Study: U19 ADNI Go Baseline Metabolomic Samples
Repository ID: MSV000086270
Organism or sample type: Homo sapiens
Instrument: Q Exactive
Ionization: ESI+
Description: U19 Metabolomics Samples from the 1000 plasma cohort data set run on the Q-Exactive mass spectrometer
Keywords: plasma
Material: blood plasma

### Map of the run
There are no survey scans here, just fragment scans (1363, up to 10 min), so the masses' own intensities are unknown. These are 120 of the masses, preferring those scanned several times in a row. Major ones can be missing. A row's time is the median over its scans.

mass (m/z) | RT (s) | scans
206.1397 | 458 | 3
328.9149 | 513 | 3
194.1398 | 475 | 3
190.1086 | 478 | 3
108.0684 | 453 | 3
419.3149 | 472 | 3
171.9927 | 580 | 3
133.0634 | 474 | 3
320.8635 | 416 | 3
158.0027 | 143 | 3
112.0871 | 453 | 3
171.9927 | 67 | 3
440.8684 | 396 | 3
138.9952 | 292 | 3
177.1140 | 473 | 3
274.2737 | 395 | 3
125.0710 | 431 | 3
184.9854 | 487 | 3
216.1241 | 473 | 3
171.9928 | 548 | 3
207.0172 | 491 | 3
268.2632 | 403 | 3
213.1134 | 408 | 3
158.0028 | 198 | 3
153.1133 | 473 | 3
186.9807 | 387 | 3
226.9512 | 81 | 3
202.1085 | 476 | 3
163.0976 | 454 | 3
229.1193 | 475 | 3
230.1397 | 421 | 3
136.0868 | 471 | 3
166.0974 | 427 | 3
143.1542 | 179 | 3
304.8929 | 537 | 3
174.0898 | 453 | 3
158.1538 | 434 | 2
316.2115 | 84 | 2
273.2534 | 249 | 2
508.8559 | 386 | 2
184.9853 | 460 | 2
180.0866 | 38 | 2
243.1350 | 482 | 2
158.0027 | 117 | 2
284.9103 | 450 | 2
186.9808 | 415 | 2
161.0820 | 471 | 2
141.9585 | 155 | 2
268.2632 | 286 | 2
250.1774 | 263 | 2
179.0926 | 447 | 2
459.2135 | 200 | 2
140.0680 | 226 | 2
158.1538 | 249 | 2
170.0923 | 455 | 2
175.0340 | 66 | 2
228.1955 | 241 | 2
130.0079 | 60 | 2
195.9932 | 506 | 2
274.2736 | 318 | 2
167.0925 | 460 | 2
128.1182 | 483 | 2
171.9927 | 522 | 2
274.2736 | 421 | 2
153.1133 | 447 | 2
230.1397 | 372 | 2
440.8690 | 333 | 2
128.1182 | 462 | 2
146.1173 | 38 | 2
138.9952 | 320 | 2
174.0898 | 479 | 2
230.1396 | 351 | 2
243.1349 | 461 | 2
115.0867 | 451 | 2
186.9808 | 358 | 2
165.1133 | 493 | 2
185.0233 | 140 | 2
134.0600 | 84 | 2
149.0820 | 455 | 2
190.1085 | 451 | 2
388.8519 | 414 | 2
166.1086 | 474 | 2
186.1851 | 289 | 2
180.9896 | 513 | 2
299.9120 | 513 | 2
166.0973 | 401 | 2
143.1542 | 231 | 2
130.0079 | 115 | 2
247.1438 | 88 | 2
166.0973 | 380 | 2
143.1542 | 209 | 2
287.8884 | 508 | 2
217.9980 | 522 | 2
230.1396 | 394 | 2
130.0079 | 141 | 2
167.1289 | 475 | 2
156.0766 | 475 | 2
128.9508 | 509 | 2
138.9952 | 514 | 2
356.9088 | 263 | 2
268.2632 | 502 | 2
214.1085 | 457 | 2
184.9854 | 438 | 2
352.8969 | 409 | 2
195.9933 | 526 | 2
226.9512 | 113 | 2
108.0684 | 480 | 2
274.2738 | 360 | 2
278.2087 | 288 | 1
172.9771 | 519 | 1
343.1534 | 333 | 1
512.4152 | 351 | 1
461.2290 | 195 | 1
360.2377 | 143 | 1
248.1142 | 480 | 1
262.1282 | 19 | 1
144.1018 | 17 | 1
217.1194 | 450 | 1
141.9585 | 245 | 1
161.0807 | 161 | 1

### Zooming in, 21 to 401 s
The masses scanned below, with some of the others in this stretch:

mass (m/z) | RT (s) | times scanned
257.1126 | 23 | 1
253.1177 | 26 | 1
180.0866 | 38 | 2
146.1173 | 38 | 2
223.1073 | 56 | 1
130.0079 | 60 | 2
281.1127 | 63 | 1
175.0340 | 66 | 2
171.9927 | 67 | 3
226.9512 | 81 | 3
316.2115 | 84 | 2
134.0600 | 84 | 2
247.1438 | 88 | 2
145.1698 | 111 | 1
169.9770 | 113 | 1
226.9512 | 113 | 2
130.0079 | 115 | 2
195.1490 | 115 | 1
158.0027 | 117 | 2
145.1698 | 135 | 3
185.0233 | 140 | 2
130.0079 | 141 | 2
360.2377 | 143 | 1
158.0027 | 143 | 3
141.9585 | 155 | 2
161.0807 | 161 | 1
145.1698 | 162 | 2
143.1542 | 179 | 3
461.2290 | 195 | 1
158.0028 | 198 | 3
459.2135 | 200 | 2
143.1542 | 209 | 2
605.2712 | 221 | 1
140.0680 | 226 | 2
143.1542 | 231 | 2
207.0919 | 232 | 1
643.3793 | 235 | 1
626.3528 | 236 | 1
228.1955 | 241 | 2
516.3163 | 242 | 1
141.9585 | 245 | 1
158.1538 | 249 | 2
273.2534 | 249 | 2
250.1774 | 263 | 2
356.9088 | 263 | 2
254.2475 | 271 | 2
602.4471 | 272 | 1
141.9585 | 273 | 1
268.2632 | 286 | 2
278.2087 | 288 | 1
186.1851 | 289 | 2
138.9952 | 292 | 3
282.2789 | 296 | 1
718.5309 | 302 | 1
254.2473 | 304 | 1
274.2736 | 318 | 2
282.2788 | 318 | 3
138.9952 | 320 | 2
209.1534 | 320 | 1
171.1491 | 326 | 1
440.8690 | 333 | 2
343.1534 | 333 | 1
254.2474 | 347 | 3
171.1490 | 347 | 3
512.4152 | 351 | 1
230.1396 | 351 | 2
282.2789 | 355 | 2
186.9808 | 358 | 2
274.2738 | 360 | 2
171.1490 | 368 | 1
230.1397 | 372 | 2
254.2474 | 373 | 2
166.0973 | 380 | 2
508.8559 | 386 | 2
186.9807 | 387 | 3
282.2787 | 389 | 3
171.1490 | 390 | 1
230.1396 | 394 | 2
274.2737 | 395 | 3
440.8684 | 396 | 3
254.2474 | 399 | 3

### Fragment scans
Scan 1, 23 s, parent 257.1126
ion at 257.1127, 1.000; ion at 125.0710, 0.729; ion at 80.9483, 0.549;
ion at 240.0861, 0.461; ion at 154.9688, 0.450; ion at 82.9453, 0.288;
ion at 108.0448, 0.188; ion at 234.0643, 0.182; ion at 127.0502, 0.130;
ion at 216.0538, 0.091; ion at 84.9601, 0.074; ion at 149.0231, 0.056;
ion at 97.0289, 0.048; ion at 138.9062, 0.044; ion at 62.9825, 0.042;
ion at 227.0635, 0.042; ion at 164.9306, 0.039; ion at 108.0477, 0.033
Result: Tentative composition C11H17N2O5+.

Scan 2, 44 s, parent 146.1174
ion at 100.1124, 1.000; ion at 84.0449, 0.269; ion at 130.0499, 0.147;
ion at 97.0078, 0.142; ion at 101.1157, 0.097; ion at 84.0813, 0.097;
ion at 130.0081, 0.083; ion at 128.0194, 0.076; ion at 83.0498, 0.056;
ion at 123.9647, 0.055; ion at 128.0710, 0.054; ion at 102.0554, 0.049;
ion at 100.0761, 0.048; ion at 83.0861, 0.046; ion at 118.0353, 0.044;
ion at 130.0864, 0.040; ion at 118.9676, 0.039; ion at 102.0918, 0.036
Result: Composition C7H16NO2+; not identified further. Likely class: Carboxylic acids and derivatives.
Annotated peaks:
  130.0864 C6H12NO2+ (CH4 lost)
  102.0554 C4H8NO2+ (C3H8 lost)
  100.1124 C6H14N+ (CH2O2 lost)
  100.0761 C5H10NO+ (C2H6O lost)
  84.0813 C5H10N+ (C2H6O2 lost)
  84.0449 C4H6NO+
  83.0861 C6H11+ (CH5NO2 lost)
  83.0498 C5H7O+

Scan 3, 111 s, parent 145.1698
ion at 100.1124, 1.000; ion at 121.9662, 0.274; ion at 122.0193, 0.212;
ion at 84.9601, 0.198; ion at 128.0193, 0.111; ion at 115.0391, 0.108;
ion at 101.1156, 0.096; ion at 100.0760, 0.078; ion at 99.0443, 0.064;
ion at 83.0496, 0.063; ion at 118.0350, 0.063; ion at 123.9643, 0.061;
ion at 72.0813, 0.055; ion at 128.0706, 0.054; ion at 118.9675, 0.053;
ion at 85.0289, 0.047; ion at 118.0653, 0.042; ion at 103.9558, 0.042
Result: Ion C8H21N2+, likely [M+H]+ of C8H20N2; structure open. Likely class: Organonitrogen compounds.
Annotated peaks:
  100.1124 C6H14N+ (C2H7N lost)
  72.0813 C4H10N+ (C4H11N lost)

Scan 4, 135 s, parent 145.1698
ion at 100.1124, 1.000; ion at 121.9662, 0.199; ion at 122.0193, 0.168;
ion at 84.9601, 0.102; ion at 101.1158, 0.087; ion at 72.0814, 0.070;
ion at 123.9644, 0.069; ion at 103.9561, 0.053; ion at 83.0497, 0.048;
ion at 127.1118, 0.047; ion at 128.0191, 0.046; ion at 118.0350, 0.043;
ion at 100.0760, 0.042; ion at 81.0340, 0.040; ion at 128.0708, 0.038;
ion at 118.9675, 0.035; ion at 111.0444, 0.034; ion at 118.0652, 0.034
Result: Ion C8H21N2+, likely [M+H]+ of C8H20N2; structure open. Likely class: Organonitrogen compounds.
Annotated peaks:
  100.1124 C6H14N+ (C2H7N lost)
  72.0814 C4H10N+ (C4H11N lost)

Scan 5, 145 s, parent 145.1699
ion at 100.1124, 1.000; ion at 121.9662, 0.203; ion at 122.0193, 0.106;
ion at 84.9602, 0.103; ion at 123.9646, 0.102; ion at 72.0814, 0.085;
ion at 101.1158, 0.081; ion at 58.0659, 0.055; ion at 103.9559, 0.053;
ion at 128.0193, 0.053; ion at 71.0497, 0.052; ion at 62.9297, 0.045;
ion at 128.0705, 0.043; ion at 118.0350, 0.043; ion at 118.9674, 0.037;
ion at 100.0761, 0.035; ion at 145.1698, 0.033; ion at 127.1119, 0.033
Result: Ion C8H21N2+, likely [M+H]+ of C8H20N2; structure open. Likely class: Organonitrogen compounds.
Possible structures for C8H20N2 [M+H]+ (probability):
  N,N'-diethylbutane-1,4-diamine, CCNCCCCNCC (0.27)
  not listed (0.73)
Annotated peaks:
  145.1698 C8H21N2+ (precursor)
  100.1124 C6H14N+ (C2H7N lost)
  72.0814 C4H10N+ (C4H11N lost)
  58.0659 C3H8N+ (C5H13N lost)

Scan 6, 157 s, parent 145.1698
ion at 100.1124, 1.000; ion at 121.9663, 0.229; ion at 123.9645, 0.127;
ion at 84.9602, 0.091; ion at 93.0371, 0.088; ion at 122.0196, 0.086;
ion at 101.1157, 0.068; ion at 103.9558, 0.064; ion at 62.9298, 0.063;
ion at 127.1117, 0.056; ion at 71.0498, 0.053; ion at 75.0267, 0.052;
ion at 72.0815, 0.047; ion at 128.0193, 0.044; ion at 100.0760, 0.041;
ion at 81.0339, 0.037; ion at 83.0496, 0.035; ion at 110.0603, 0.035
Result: Ion C8H21N2+, likely [M+H]+ of C8H20N2; structure open. Likely class: Organonitrogen compounds.
Possible structures for C8H20N2 [M+H]+ (probability):
  N,N'-diethylbutane-1,4-diamine, CCNCCCCNCC (0.27)
  not listed (0.73)
Annotated peaks:
  100.1124 C6H14N+ (C2H7N lost)
  72.0815 C4H10N+ (C4H11N lost)

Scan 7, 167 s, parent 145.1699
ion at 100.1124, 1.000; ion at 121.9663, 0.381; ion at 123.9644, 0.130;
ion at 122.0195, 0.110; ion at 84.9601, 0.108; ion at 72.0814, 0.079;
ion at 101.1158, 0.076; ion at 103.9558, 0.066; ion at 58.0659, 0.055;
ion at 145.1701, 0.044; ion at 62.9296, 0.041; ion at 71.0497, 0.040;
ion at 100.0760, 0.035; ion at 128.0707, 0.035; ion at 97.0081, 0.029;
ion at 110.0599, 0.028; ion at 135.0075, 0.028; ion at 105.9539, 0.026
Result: Ion C8H21N2+, likely [M+H]+ of C8H20N2; structure open. Likely class: Organonitrogen compounds.
Possible structures for C8H20N2 [M+H]+ (probability):
  N,N'-diethylbutane-1,4-diamine, CCNCCCCNCC (0.27)
  not listed (0.73)
Annotated peaks:
  145.1701 C8H21N2+ (precursor)
  100.1124 C6H14N+ (C2H7N lost)
  72.0814 C4H10N+ (C4H11N lost)
  58.0659 C3H8N+ (C5H13N lost)

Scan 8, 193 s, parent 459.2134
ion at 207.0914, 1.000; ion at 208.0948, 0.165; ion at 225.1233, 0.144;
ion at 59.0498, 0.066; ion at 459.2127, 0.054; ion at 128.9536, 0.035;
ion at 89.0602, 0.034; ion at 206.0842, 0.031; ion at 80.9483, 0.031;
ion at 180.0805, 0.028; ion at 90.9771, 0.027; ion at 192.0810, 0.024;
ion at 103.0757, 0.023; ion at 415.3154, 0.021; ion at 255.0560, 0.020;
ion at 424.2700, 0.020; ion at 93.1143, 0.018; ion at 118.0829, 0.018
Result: Composition C25H27N6O3+; not identified further. Likely class: Benzene and substituted derivatives.
Annotated peaks:
  459.2127 C25H27N6O3+ (precursor)
  225.1233 C11H17N2O3+
  207.0914 C14H11N2+
  59.0498 C3H7O+

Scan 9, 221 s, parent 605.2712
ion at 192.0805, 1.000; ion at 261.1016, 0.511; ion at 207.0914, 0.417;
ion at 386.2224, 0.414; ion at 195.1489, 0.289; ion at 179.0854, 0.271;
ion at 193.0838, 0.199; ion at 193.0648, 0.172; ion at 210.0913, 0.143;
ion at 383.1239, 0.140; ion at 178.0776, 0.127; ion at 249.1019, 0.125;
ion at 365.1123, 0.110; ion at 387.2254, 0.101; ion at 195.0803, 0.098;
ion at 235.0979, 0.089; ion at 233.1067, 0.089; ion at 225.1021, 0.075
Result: Tentatively CCCCC1=NC2(CCCC2)C(=O)N1Cc1ccc(-c2ccccc2-c2nnn(C3OC(C(=O)O)C(O)C(O)C3O)n2)cc1 (C31H36N6O7, [M+H]+). Likely class: Benzene and substituted derivatives.
Possible structures for C31H36N6O7 [M+H]+ (probability):
  CCCCC1=NC2(CCCC2)C(=O)N1Cc1ccc(-c2ccccc2-c2nnn(C3OC(C(=O)O)C(O)C(O)C3O)n2)cc1 (0.66)
  not listed (0.34)
Annotated peaks:
  386.2224 C25H28N3O+
  383.1239 C20H19N2O6+
  365.1123 C18H15N5O4+•
  261.1016 C17H13N2O+
  249.1019 C16H13N2O+
  235.0979 C14H11N4+
  233.1067 C16H13N2+
  225.1021 C14H13N2O+
  210.0913 C14H12NO+
  207.0914 C14H11N2+
  195.1489 C11H19N2O+
  195.0803 C14H11O+
  193.0648 C14H9O+
  192.0805 C14H10N+
  179.0854 C14H11+
  178.0776 C14H10+•

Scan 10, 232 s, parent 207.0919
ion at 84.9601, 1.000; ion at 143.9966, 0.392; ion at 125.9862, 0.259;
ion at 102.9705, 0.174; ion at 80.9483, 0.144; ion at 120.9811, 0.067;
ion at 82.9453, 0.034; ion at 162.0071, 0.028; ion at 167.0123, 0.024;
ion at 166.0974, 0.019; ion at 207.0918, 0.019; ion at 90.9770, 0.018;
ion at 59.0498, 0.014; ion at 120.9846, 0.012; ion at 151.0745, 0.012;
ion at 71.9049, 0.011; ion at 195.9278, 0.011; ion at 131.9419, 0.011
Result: Reads as calcium adduct ion (CaC8H15N4+).

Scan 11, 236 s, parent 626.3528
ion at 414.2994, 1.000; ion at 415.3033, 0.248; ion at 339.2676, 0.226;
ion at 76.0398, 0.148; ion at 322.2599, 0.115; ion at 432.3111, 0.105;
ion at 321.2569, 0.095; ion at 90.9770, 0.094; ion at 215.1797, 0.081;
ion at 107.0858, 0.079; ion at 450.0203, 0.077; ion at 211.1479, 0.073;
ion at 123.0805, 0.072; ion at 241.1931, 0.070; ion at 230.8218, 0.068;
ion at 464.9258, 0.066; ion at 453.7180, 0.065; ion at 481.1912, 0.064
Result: Ion C32H52NO11+, likely [M+H]+ of C32H51NO11; structure open. Likely class: Steroids and steroid derivatives.
Possible structures for C32H51NO11 [M+H]+ (probability):
  Glycochenodeoxycholic acid 3-glucuronide, CC(CCC(=O)NCC(=O)O)C1CCC2C3C(O)CC4CC(OC5OC(C(=O)O)C(O)C(O)C5O)CCC4(C)C3CCC12C (0.24)
  CC(CCC(=O)NCC(=O)O)C1CCC2C3CCC4CC(OC5OC(C(=O)O)C(O)C(O)C5O)CCC4(C)C3CC(O)C12C (in silico) (0.11)
  not listed (0.65)
Annotated peaks:
  432.3111 C26H42NO4+
  414.2994 C26H40NO3+
  339.2676 C24H35O+
  322.2599 C16H36NO5+
  321.2569 C24H33+
  215.1797 C16H23+
  211.1479 C16H19+
  123.0805 C8H11O+
  107.0858 C8H11+
  76.0398 C2H6NO2+

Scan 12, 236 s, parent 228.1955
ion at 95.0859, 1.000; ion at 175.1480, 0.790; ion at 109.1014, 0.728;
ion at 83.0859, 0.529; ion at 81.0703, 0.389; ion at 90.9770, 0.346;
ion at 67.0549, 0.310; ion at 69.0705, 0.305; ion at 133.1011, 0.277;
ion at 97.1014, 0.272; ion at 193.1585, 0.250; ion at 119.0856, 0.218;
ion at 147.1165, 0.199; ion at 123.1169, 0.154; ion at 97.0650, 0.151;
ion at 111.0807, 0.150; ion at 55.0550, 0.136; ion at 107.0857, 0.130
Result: Composition C13H26NO2+; not identified further. Likely class: Fatty Acyls.
Annotated peaks:
  193.1585 C13H21O+ (H2O + NH3 lost)
  175.1480 C13H19+ (2 H2O + NH3 lost)
  147.1165 C11H15+
  133.1011 C10H13+
  123.1169 C9H15+
  119.0856 C9H11+
  111.0807 C7H11O+
  109.1014 C8H13+
  107.0857 C8H11+
  97.1014 C7H13+
  97.0650 C6H9O+
  95.0859 C7H11+
  83.0859 C6H11+
  81.0703 C6H9+
  69.0705 C5H9+
  67.0549 C5H7+
  55.0550 C4H7+

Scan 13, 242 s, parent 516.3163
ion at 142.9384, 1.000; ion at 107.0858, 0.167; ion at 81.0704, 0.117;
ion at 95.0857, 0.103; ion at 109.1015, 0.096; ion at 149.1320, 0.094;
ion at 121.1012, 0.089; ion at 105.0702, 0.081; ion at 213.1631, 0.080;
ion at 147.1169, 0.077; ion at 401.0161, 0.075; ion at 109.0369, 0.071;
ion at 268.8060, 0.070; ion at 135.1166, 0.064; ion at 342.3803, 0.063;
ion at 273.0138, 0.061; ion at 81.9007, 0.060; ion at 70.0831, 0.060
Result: Low-mass fragments fit 147.1169 C11H15+, 135.1166 C10H15+, 121.1012 C9H13+, 109.1015 C8H13+, 107.0858 C8H11+, 105.0702 C8H9+, 95.0857 C7H11+, 81.0704 C6H9+. Formula: undetermined. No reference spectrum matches.

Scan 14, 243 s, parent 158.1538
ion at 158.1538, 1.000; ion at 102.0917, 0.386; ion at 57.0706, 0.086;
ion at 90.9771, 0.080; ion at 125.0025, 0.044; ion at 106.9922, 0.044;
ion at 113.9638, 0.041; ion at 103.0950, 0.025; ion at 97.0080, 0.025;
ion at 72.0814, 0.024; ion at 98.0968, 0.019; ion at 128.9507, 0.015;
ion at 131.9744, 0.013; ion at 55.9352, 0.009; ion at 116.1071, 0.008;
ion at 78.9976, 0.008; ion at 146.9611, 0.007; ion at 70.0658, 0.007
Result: Composition C9H20NO+; not identified further.
Annotated peaks:
  158.1538 C9H20NO+ (precursor)
  102.0917 C5H12NO+ (C4H8 lost)
  98.0968 C6H12N+ (C3H8O lost)
  72.0814 C4H10N+ (C5H10O lost)
  57.0706 C4H9+

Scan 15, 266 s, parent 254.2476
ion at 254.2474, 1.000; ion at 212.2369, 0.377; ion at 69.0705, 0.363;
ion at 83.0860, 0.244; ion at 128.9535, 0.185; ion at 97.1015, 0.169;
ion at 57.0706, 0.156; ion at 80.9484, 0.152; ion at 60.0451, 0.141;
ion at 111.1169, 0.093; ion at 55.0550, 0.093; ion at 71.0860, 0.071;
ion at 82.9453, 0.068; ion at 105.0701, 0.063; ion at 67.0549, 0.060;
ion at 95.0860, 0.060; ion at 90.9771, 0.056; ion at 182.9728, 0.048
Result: Composition C16H32NO+; not identified further.
Possible structures (probability):
  N-[(Z)-tetradec-9-enyl]acetamide, CCCCC=CCCCCCCCCNC(C)=O as [M+H]+ (0.12)
  N-(3-hydroxytetradecan-2-yl)acetamide, CCCCCCCCCCCC(O)C(C)NC(C)=O as [M+H-H2O]+ (0.07)
  not listed (0.81)
Annotated peaks:
  254.2474 C16H32NO+ (precursor)
  212.2369 C14H30N+ (C2H2O lost)
  111.1169 C8H15+
  105.0701 C8H9+
  97.1015 C7H13+
  95.0860 C7H11+
  83.0860 C6H11+
  71.0860 C5H11+
  69.0705 C5H9+
  67.0549 C5H7+
  60.0451 C2H6NO+
  57.0706 C4H9+
  55.0550 C4H7+

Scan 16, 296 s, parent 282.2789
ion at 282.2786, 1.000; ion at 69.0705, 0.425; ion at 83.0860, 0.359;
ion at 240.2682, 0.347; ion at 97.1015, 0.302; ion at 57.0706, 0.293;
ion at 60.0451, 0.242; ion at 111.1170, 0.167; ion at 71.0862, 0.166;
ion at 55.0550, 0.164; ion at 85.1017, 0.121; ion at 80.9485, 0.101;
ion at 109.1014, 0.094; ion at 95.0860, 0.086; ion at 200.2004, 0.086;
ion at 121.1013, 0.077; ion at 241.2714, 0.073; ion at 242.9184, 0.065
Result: Composition C18H36NO+; not identified further.
Possible structures (probability):
  N-[(E)-hexadec-2-enyl]acetamide, CCCCCCCCCCCCCC=CCNC(C)=O as [M+H]+ (0.44)
  N-[(2S,3R)-3-hydroxyhexadecan-2-yl]acetamide, CCCCCCCCCCCCCC(O)C(C)NC(C)=O as [M+H-H2O]+ (0.08)
  not listed (0.48)
Annotated peaks:
  282.2786 C18H36NO+ (precursor)
  240.2682 C16H34N+ (C2H2O lost)
  200.2004 C12H26NO+ (C6H10 lost)
  121.1013 C9H13+
  111.1170 C8H15+
  109.1014 C8H13+
  97.1015 C7H13+
  95.0860 C7H11+
  85.1017 C6H13+
  83.0860 C6H11+
  71.0862 C5H11+
  69.0705 C5H9+
  60.0451 C2H6NO+
  57.0706 C4H9+
  55.0550 C4H7+

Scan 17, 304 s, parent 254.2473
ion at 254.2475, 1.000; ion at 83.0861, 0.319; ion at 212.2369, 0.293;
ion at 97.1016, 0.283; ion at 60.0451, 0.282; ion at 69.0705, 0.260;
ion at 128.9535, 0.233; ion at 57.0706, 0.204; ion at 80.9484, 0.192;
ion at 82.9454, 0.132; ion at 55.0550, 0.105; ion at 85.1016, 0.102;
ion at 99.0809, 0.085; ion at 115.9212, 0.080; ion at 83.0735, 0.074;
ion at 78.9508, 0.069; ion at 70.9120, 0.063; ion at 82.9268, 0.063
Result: Composition C16H32NO+; not identified further.
Possible structures (probability):
  N-[(Z)-tetradec-9-enyl]acetamide, CCCCC=CCCCCCCCCNC(C)=O as [M+H]+ (0.12)
  N-(3-hydroxytetradecan-2-yl)acetamide, CCCCCCCCCCCC(O)C(C)NC(C)=O as [M+H-H2O]+ (0.07)
  not listed (0.81)
Annotated peaks:
  254.2475 C16H32NO+ (precursor)
  212.2369 C14H30N+ (C2H2O lost)
  99.0809 C6H11O+
  97.1016 C7H13+
  85.1016 C6H13+
  83.0861 C6H11+
  69.0705 C5H9+
  60.0451 C2H6NO+
  57.0706 C4H9+
  55.0550 C4H7+

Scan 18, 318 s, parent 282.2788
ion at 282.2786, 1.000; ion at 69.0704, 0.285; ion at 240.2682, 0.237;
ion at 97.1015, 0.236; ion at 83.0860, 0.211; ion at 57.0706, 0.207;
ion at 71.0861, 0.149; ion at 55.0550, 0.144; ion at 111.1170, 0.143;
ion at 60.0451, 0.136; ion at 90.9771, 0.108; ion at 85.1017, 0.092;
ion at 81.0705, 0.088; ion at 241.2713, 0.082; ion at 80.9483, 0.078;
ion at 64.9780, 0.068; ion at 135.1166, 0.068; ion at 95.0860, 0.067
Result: Composition C18H36NO+; not identified further.
Possible structures (probability):
  N-[(E)-hexadec-2-enyl]acetamide, CCCCCCCCCCCCCC=CCNC(C)=O as [M+H]+ (0.44)
  N-[(2S,3R)-3-hydroxyhexadecan-2-yl]acetamide, CCCCCCCCCCCCCC(O)C(C)NC(C)=O as [M+H-H2O]+ (0.08)
  not listed (0.48)
Annotated peaks:
  282.2786 C18H36NO+ (precursor)
  240.2682 C16H34N+ (C2H2O lost)
  135.1166 C10H15+
  111.1170 C8H15+
  97.1015 C7H13+
  95.0860 C7H11+
  85.1017 C6H13+
  83.0860 C6H11+
  81.0705 C6H9+
  71.0861 C5H11+
  69.0704 C5H9+
  60.0451 C2H6NO+
  57.0706 C4H9+
  55.0550 C4H7+

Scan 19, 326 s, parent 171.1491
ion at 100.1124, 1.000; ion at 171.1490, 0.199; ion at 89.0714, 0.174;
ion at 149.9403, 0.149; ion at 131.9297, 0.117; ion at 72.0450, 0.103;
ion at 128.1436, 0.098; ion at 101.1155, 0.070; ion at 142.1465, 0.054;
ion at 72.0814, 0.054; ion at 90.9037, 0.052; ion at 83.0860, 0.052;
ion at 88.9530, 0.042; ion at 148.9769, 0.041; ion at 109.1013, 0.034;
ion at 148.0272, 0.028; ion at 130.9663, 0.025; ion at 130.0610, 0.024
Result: Ion C9H19N2O+, likely [M+H]+ of C9H18N2O; structure open.
Possible structures for C9H18N2O [M+H]+ (probability):
  2-amino-N-cyclohexylpropanamide, CC(N)C(=O)NC1CCCCC1 (0.21)
  not listed (0.79)
Annotated peaks:
  171.1490 C9H19N2O+ (precursor)
  128.1436 C8H18N+ (HNCO lost)
  100.1124 C6H14N+ (C3H5NO lost)
  89.0714 C3H9N2O+ (C6H10 lost)
  83.0860 C6H11+ (C3H8N2O lost)
  72.0814 C4H10N+ (C5H9NO lost)
  72.0450 C3H6NO+ (C6H13N lost)

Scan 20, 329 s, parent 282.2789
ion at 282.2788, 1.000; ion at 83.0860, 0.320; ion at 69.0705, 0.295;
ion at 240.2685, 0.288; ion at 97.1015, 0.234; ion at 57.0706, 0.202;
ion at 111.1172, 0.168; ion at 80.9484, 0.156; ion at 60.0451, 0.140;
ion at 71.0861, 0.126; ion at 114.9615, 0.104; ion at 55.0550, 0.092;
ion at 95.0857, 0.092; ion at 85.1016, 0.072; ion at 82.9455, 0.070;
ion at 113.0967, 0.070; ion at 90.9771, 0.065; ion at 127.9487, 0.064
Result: Composition C18H36NO+; not identified further.
Possible structures (probability):
  N-[(E)-hexadec-2-enyl]acetamide, CCCCCCCCCCCCCC=CCNC(C)=O as [M+H]+ (0.44)
  N-[(2S,3R)-3-hydroxyhexadecan-2-yl]acetamide, CCCCCCCCCCCCCC(O)C(C)NC(C)=O as [M+H-H2O]+ (0.08)
  not listed (0.48)
Annotated peaks:
  282.2788 C18H36NO+ (precursor)
  240.2685 C16H34N+ (C2H2O lost)
  113.0967 C7H13O+
  111.1172 C8H15+
  97.1015 C7H13+
  95.0857 C7H11+
  85.1016 C6H13+
  83.0860 C6H11+
  71.0861 C5H11+
  69.0705 C5H9+
  60.0451 C2H6NO+
  57.0706 C4H9+
  55.0550 C4H7+

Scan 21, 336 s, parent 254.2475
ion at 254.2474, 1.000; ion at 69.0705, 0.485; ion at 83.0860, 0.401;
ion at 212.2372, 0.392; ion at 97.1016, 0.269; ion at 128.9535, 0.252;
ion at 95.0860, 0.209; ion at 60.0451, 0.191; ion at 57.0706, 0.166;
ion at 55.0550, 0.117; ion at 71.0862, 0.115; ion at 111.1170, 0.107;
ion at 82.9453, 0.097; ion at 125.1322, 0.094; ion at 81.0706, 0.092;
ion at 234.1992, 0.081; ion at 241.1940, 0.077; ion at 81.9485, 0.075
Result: Composition C16H32NO+; not identified further.
Possible structures (probability):
  N-[(Z)-tetradec-9-enyl]acetamide, CCCCC=CCCCCCCCCNC(C)=O as [M+H]+ (0.12)
  N-(3-hydroxytetradecan-2-yl)acetamide, CCCCCCCCCCCC(O)C(C)NC(C)=O as [M+H-H2O]+ (0.07)
  not listed (0.81)
Annotated peaks:
  254.2474 C16H32NO+ (precursor)
  212.2372 C14H30N+ (C2H2O lost)
  125.1322 C9H17+
  111.1170 C8H15+
  97.1016 C7H13+
  95.0860 C7H11+
  83.0860 C6H11+
  81.0706 C6H9+
  71.0862 C5H11+
  69.0705 C5H9+
  60.0451 C2H6NO+
  57.0706 C4H9+
  55.0550 C4H7+

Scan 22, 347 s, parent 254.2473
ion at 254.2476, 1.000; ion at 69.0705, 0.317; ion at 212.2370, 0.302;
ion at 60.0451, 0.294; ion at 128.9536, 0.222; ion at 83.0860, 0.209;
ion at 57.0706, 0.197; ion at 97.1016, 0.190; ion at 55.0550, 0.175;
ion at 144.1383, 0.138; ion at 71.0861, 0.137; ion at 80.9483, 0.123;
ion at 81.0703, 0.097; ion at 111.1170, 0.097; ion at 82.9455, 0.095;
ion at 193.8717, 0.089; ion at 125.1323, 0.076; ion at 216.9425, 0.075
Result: Composition C16H32NO+; not identified further.
Possible structures (probability):
  N-[(Z)-tetradec-9-enyl]acetamide, CCCCC=CCCCCCCCCNC(C)=O as [M+H]+ (0.12)
  N-(3-hydroxytetradecan-2-yl)acetamide, CCCCCCCCCCCC(O)C(C)NC(C)=O as [M+H-H2O]+ (0.07)
  not listed (0.81)
Annotated peaks:
  254.2476 C16H32NO+ (precursor)
  212.2370 C14H30N+ (C2H2O lost)
  144.1383 C8H18NO+
  125.1323 C9H17+
  111.1170 C8H15+
  97.1016 C7H13+
  83.0860 C6H11+
  81.0703 C6H9+
  71.0861 C5H11+
  69.0705 C5H9+
  60.0451 C2H6NO+
  57.0706 C4H9+
  55.0550 C4H7+

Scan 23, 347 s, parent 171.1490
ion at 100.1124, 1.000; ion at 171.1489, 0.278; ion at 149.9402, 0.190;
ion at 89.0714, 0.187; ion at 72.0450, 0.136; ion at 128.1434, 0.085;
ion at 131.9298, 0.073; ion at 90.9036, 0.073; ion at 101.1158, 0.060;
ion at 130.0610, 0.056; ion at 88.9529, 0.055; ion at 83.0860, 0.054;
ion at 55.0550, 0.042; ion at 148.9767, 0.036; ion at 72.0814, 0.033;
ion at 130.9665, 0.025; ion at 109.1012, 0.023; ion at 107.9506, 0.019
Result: Ion C9H19N2O+, likely [M+H]+ of C9H18N2O; structure open.
Possible structures for C9H18N2O [M+H]+ (probability):
  2-amino-N-cyclohexylpropanamide, CC(N)C(=O)NC1CCCCC1 (0.21)
  not listed (0.79)
Annotated peaks:
  171.1489 C9H19N2O+ (precursor)
  128.1434 C8H18N+ (HNCO lost)
  100.1124 C6H14N+ (C3H5NO lost)
  89.0714 C3H9N2O+ (C6H10 lost)
  83.0860 C6H11+ (C3H8N2O lost)
  72.0450 C3H6NO+ (C6H13N lost)
  55.0550 C4H7+

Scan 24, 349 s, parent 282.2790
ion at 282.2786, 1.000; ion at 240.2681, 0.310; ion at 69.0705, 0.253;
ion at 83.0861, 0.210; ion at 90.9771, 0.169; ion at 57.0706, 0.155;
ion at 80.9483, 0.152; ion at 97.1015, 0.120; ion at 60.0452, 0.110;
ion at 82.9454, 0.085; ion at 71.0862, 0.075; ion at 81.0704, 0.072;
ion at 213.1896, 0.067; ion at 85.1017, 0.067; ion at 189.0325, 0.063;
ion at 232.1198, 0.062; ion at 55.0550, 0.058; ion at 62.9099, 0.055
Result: Composition C18H36NO+; not identified further. Possibly formed in the source.
Annotated peaks:
  282.2786 C18H36NO+ (precursor)
  240.2681 C16H34N+ (C2H2O lost)
  97.1015 C7H13+
  85.1017 C6H13+
  83.0861 C6H11+
  81.0704 C6H9+
  71.0862 C5H11+
  69.0705 C5H9+
  60.0452 C2H6NO+
  57.0706 C4H9+
  55.0550 C4H7+

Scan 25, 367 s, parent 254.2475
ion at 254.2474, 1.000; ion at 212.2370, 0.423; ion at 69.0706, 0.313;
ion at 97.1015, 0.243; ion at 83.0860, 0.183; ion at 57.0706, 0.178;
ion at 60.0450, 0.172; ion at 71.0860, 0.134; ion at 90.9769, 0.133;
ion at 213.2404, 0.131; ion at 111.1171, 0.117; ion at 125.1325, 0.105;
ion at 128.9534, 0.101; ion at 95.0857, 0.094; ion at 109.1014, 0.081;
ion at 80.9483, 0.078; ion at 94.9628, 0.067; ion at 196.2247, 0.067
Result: Composition C16H32NO+; not identified further.
Possible structures (probability):
  N-[(Z)-tetradec-9-enyl]acetamide, CCCCC=CCCCCCCCCNC(C)=O as [M+H]+ (0.12)
  N-(3-hydroxytetradecan-2-yl)acetamide, CCCCCCCCCCCC(O)C(C)NC(C)=O as [M+H-H2O]+ (0.07)
  not listed (0.81)
Annotated peaks:
  254.2474 C16H32NO+ (precursor)
  212.2370 C14H30N+ (C2H2O lost)
  125.1325 C9H17+
  111.1171 C8H15+
  109.1014 C8H13+
  97.1015 C7H13+
  95.0857 C7H11+
  83.0860 C6H11+
  71.0860 C5H11+
  69.0706 C5H9+
  60.0450 C2H6NO+
  57.0706 C4H9+

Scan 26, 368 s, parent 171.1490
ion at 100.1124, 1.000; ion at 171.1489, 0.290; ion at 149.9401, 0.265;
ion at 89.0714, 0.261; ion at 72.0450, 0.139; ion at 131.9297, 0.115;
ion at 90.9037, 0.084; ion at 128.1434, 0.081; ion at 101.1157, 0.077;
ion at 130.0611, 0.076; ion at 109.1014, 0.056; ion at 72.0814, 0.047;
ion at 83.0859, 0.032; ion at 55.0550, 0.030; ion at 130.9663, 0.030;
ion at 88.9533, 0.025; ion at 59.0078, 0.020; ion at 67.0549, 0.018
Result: Ion C9H19N2O+, likely [M+H]+ of C9H18N2O; structure open.
Possible structures for C9H18N2O [M+H]+ (probability):
  2-amino-N-cyclohexylpropanamide, CC(N)C(=O)NC1CCCCC1 (0.21)
  not listed (0.79)
Annotated peaks:
  171.1489 C9H19N2O+ (precursor)
  128.1434 C8H18N+ (HNCO lost)
  109.1014 C8H13+ (CH6N2O lost)
  100.1124 C6H14N+ (C3H5NO lost)
  89.0714 C3H9N2O+ (C6H10 lost)
  72.0814 C4H10N+ (C5H9NO lost)
  72.0450 C3H6NO+ (C6H13N lost)

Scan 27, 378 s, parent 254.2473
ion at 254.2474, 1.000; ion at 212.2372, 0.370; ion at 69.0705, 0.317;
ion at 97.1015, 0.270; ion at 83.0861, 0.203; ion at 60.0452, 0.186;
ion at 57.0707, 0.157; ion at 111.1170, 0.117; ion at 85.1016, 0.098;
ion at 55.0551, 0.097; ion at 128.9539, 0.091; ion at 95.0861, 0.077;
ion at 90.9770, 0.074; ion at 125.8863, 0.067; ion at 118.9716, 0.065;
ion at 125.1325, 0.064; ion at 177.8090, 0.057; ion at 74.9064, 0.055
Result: Composition C16H32NO+; not identified further.
Possible structures (probability):
  N-[(Z)-tetradec-9-enyl]acetamide, CCCCC=CCCCCCCCCNC(C)=O as [M+H]+ (0.12)
  N-(3-hydroxytetradecan-2-yl)acetamide, CCCCCCCCCCCC(O)C(C)NC(C)=O as [M+H-H2O]+ (0.07)
  not listed (0.81)
Annotated peaks:
  254.2474 C16H32NO+ (precursor)
  212.2372 C14H30N+ (C2H2O lost)
  125.1325 C9H17+
  111.1170 C8H15+
  97.1015 C7H13+
  95.0861 C7H11+
  85.1016 C6H13+
  83.0861 C6H11+
  69.0705 C5H9+
  60.0452 C2H6NO+
  57.0707 C4H9+
  55.0551 C4H7+

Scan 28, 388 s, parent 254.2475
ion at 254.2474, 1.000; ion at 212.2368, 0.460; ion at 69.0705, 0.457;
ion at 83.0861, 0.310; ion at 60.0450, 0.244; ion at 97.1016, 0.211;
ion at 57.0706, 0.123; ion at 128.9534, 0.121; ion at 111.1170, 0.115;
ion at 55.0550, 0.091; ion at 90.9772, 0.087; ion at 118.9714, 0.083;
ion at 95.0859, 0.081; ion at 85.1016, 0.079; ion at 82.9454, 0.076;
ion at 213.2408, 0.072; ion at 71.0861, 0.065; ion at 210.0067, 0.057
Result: Composition C16H32NO+; not identified further.
Possible structures (probability):
  N-[(Z)-tetradec-9-enyl]acetamide, CCCCC=CCCCCCCCCNC(C)=O as [M+H]+ (0.12)
  N-(3-hydroxytetradecan-2-yl)acetamide, CCCCCCCCCCCC(O)C(C)NC(C)=O as [M+H-H2O]+ (0.07)
  not listed (0.81)
Annotated peaks:
  254.2474 C16H32NO+ (precursor)
  212.2368 C14H30N+ (C2H2O lost)
  111.1170 C8H15+
  97.1016 C7H13+
  95.0859 C7H11+
  85.1016 C6H13+
  83.0861 C6H11+
  71.0861 C5H11+
  69.0705 C5H9+
  60.0450 C2H6NO+
  57.0706 C4H9+
  55.0550 C4H7+

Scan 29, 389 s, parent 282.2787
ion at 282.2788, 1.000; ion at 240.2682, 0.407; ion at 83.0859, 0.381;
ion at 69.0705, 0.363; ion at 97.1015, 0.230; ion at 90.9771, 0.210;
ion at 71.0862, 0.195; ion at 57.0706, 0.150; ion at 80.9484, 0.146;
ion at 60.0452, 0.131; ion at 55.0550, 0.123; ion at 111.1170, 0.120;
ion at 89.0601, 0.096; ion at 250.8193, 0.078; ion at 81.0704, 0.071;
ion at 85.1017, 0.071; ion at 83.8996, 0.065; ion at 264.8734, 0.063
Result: Composition C18H36NO+; not identified further.
Possible structures (probability):
  CCCCCCC=CCCCCCCCCNC(C)=O as [M+H]+ (in silico) (0.13)
  N-[(2S,3R)-3-hydroxyhexadecan-2-yl]acetamide, CCCCCCCCCCCCCC(O)C(C)NC(C)=O as [M+H-H2O]+ (0.08)
  not listed (0.79)
Annotated peaks:
  282.2788 C18H36NO+ (precursor)
  240.2682 C16H34N+ (C2H2O lost)
  111.1170 C8H15+
  97.1015 C7H13+
  85.1017 C6H13+
  83.0859 C6H11+
  81.0704 C6H9+
  71.0862 C5H11+
  69.0705 C5H9+
  60.0452 C2H6NO+
  57.0706 C4H9+
  55.0550 C4H7+

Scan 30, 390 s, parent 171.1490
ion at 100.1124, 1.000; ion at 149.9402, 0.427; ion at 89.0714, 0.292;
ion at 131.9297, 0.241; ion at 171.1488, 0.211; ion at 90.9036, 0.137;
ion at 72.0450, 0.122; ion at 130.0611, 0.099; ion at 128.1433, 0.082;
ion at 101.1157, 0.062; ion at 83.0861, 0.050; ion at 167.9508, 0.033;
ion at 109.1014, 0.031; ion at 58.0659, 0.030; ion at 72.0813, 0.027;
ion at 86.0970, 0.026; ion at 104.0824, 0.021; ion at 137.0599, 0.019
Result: Ion C9H19N2O+, likely [M+H]+ of C9H18N2O; structure open.
Possible structures for C9H18N2O [M+H]+ (probability):
  2-amino-N-cyclohexylpropanamide, CC(N)C(=O)NC1CCCCC1 (0.21)
  not listed (0.79)
Annotated peaks:
  171.1488 C9H19N2O+ (precursor)
  128.1433 C8H18N+ (HNCO lost)
  100.1124 C6H14N+ (C3H5NO lost)
  89.0714 C3H9N2O+ (C6H10 lost)
  83.0861 C6H11+ (C3H8N2O lost)
  72.0450 C3H6NO+ (C6H13N lost)

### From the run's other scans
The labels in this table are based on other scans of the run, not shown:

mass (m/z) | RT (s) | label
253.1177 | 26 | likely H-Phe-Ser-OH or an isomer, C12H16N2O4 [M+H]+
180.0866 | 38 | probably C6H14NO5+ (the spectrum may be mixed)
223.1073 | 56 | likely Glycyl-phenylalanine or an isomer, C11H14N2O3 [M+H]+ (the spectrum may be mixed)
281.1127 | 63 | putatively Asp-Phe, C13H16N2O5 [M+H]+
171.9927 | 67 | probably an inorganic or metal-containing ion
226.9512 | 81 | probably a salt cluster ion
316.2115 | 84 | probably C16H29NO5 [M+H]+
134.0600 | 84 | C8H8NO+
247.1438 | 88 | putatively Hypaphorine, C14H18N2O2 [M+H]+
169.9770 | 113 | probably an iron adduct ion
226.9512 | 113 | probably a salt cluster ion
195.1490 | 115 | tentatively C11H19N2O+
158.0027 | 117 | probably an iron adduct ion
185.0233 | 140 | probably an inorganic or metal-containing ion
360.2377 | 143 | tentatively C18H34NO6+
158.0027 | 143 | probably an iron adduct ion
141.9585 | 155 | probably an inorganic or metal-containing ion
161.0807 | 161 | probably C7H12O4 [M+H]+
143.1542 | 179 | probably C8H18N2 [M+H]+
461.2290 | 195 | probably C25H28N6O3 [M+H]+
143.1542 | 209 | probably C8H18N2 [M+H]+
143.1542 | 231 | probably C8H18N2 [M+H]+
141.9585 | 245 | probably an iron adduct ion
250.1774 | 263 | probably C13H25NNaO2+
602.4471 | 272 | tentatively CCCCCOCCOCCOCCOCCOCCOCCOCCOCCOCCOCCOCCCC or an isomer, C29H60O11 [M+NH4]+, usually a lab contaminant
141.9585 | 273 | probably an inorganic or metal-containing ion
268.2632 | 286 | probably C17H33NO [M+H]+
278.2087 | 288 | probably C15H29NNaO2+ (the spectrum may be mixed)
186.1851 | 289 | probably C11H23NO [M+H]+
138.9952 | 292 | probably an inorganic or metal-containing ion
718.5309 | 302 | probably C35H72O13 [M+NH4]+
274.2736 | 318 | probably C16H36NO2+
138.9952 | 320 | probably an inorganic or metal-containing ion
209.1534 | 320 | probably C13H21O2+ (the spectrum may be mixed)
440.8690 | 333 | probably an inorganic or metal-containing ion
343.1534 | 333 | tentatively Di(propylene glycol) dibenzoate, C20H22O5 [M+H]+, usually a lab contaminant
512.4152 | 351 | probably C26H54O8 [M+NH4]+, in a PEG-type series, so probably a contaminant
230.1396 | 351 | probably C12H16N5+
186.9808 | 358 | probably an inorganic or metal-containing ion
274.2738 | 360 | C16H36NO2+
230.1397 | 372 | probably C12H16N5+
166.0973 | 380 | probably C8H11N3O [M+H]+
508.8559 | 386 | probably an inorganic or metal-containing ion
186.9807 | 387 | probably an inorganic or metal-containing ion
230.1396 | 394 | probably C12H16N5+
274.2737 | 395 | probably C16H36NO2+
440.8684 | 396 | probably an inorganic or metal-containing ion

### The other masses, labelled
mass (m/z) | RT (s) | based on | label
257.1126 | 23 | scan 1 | tentatively C11H17N2O5+
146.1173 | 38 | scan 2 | C7H16NO2+
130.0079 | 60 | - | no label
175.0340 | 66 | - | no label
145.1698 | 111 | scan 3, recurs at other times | probably C8H20N2 [M+H]+ (perhaps background, or a peak's tail)
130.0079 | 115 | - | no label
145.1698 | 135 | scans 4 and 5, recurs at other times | probably C8H20N2 [M+H]+ (perhaps background, or a peak's tail)
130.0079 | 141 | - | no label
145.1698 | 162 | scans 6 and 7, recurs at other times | probably C8H20N2 [M+H]+ (perhaps background, or a peak's tail)
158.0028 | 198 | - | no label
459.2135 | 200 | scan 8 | C25H27N6O3+
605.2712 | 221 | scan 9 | tentatively CCCCC1=NC2(CCCC2)C(=O)N1Cc1ccc(-c2ccccc2-c2nnn(C3OC(C(=O)O)C(O)C(O)C3O)n2)cc1, C31H36N6O7 [M+H]+
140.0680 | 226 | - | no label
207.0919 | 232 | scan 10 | probably a calcium adduct ion
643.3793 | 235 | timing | probably [M+NH4]+ of the molecule that gives 626.3528 (C32H51NO11)
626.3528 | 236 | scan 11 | probably C32H51NO11 [M+H]+
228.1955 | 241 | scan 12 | C13H26NO2+
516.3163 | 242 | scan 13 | no label
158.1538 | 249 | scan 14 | C9H20NO+
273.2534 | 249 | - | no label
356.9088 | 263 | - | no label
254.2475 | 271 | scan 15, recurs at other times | C16H32NO+ (perhaps background, or a peak's tail)
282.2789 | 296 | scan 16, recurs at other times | C18H36NO+ (perhaps background, or a peak's tail)
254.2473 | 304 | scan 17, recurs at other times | C16H32NO+ (perhaps background, or a peak's tail)
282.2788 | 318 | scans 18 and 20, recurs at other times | C18H36NO+ (perhaps background, or a peak's tail)
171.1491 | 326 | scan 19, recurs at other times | probably C9H18N2O [M+H]+ (perhaps background, or a peak's tail)
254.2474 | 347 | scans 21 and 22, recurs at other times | C16H32NO+ (perhaps background, or a peak's tail)
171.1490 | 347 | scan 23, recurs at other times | probably C9H18N2O [M+H]+ (perhaps background, or a peak's tail)
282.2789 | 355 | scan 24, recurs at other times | C18H36NO+ (perhaps background, or a peak's tail)
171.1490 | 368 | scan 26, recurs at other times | probably C9H18N2O [M+H]+ (perhaps background, or a peak's tail)
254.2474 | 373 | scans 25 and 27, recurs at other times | C16H32NO+ (perhaps background, or a peak's tail)
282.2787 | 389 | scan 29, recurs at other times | C18H36NO+ (perhaps background, or a peak's tail)
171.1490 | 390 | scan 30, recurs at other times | probably C9H18N2O [M+H]+ (perhaps background, or a peak's tail)
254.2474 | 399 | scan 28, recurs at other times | C16H32NO+ (perhaps background, or a peak's tail)

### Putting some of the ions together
- At 236 s, 2 masses probably come from one molecule, C32H51NO11: 626.3528 [M+H]+ and 643.3793 [M+NH4]+.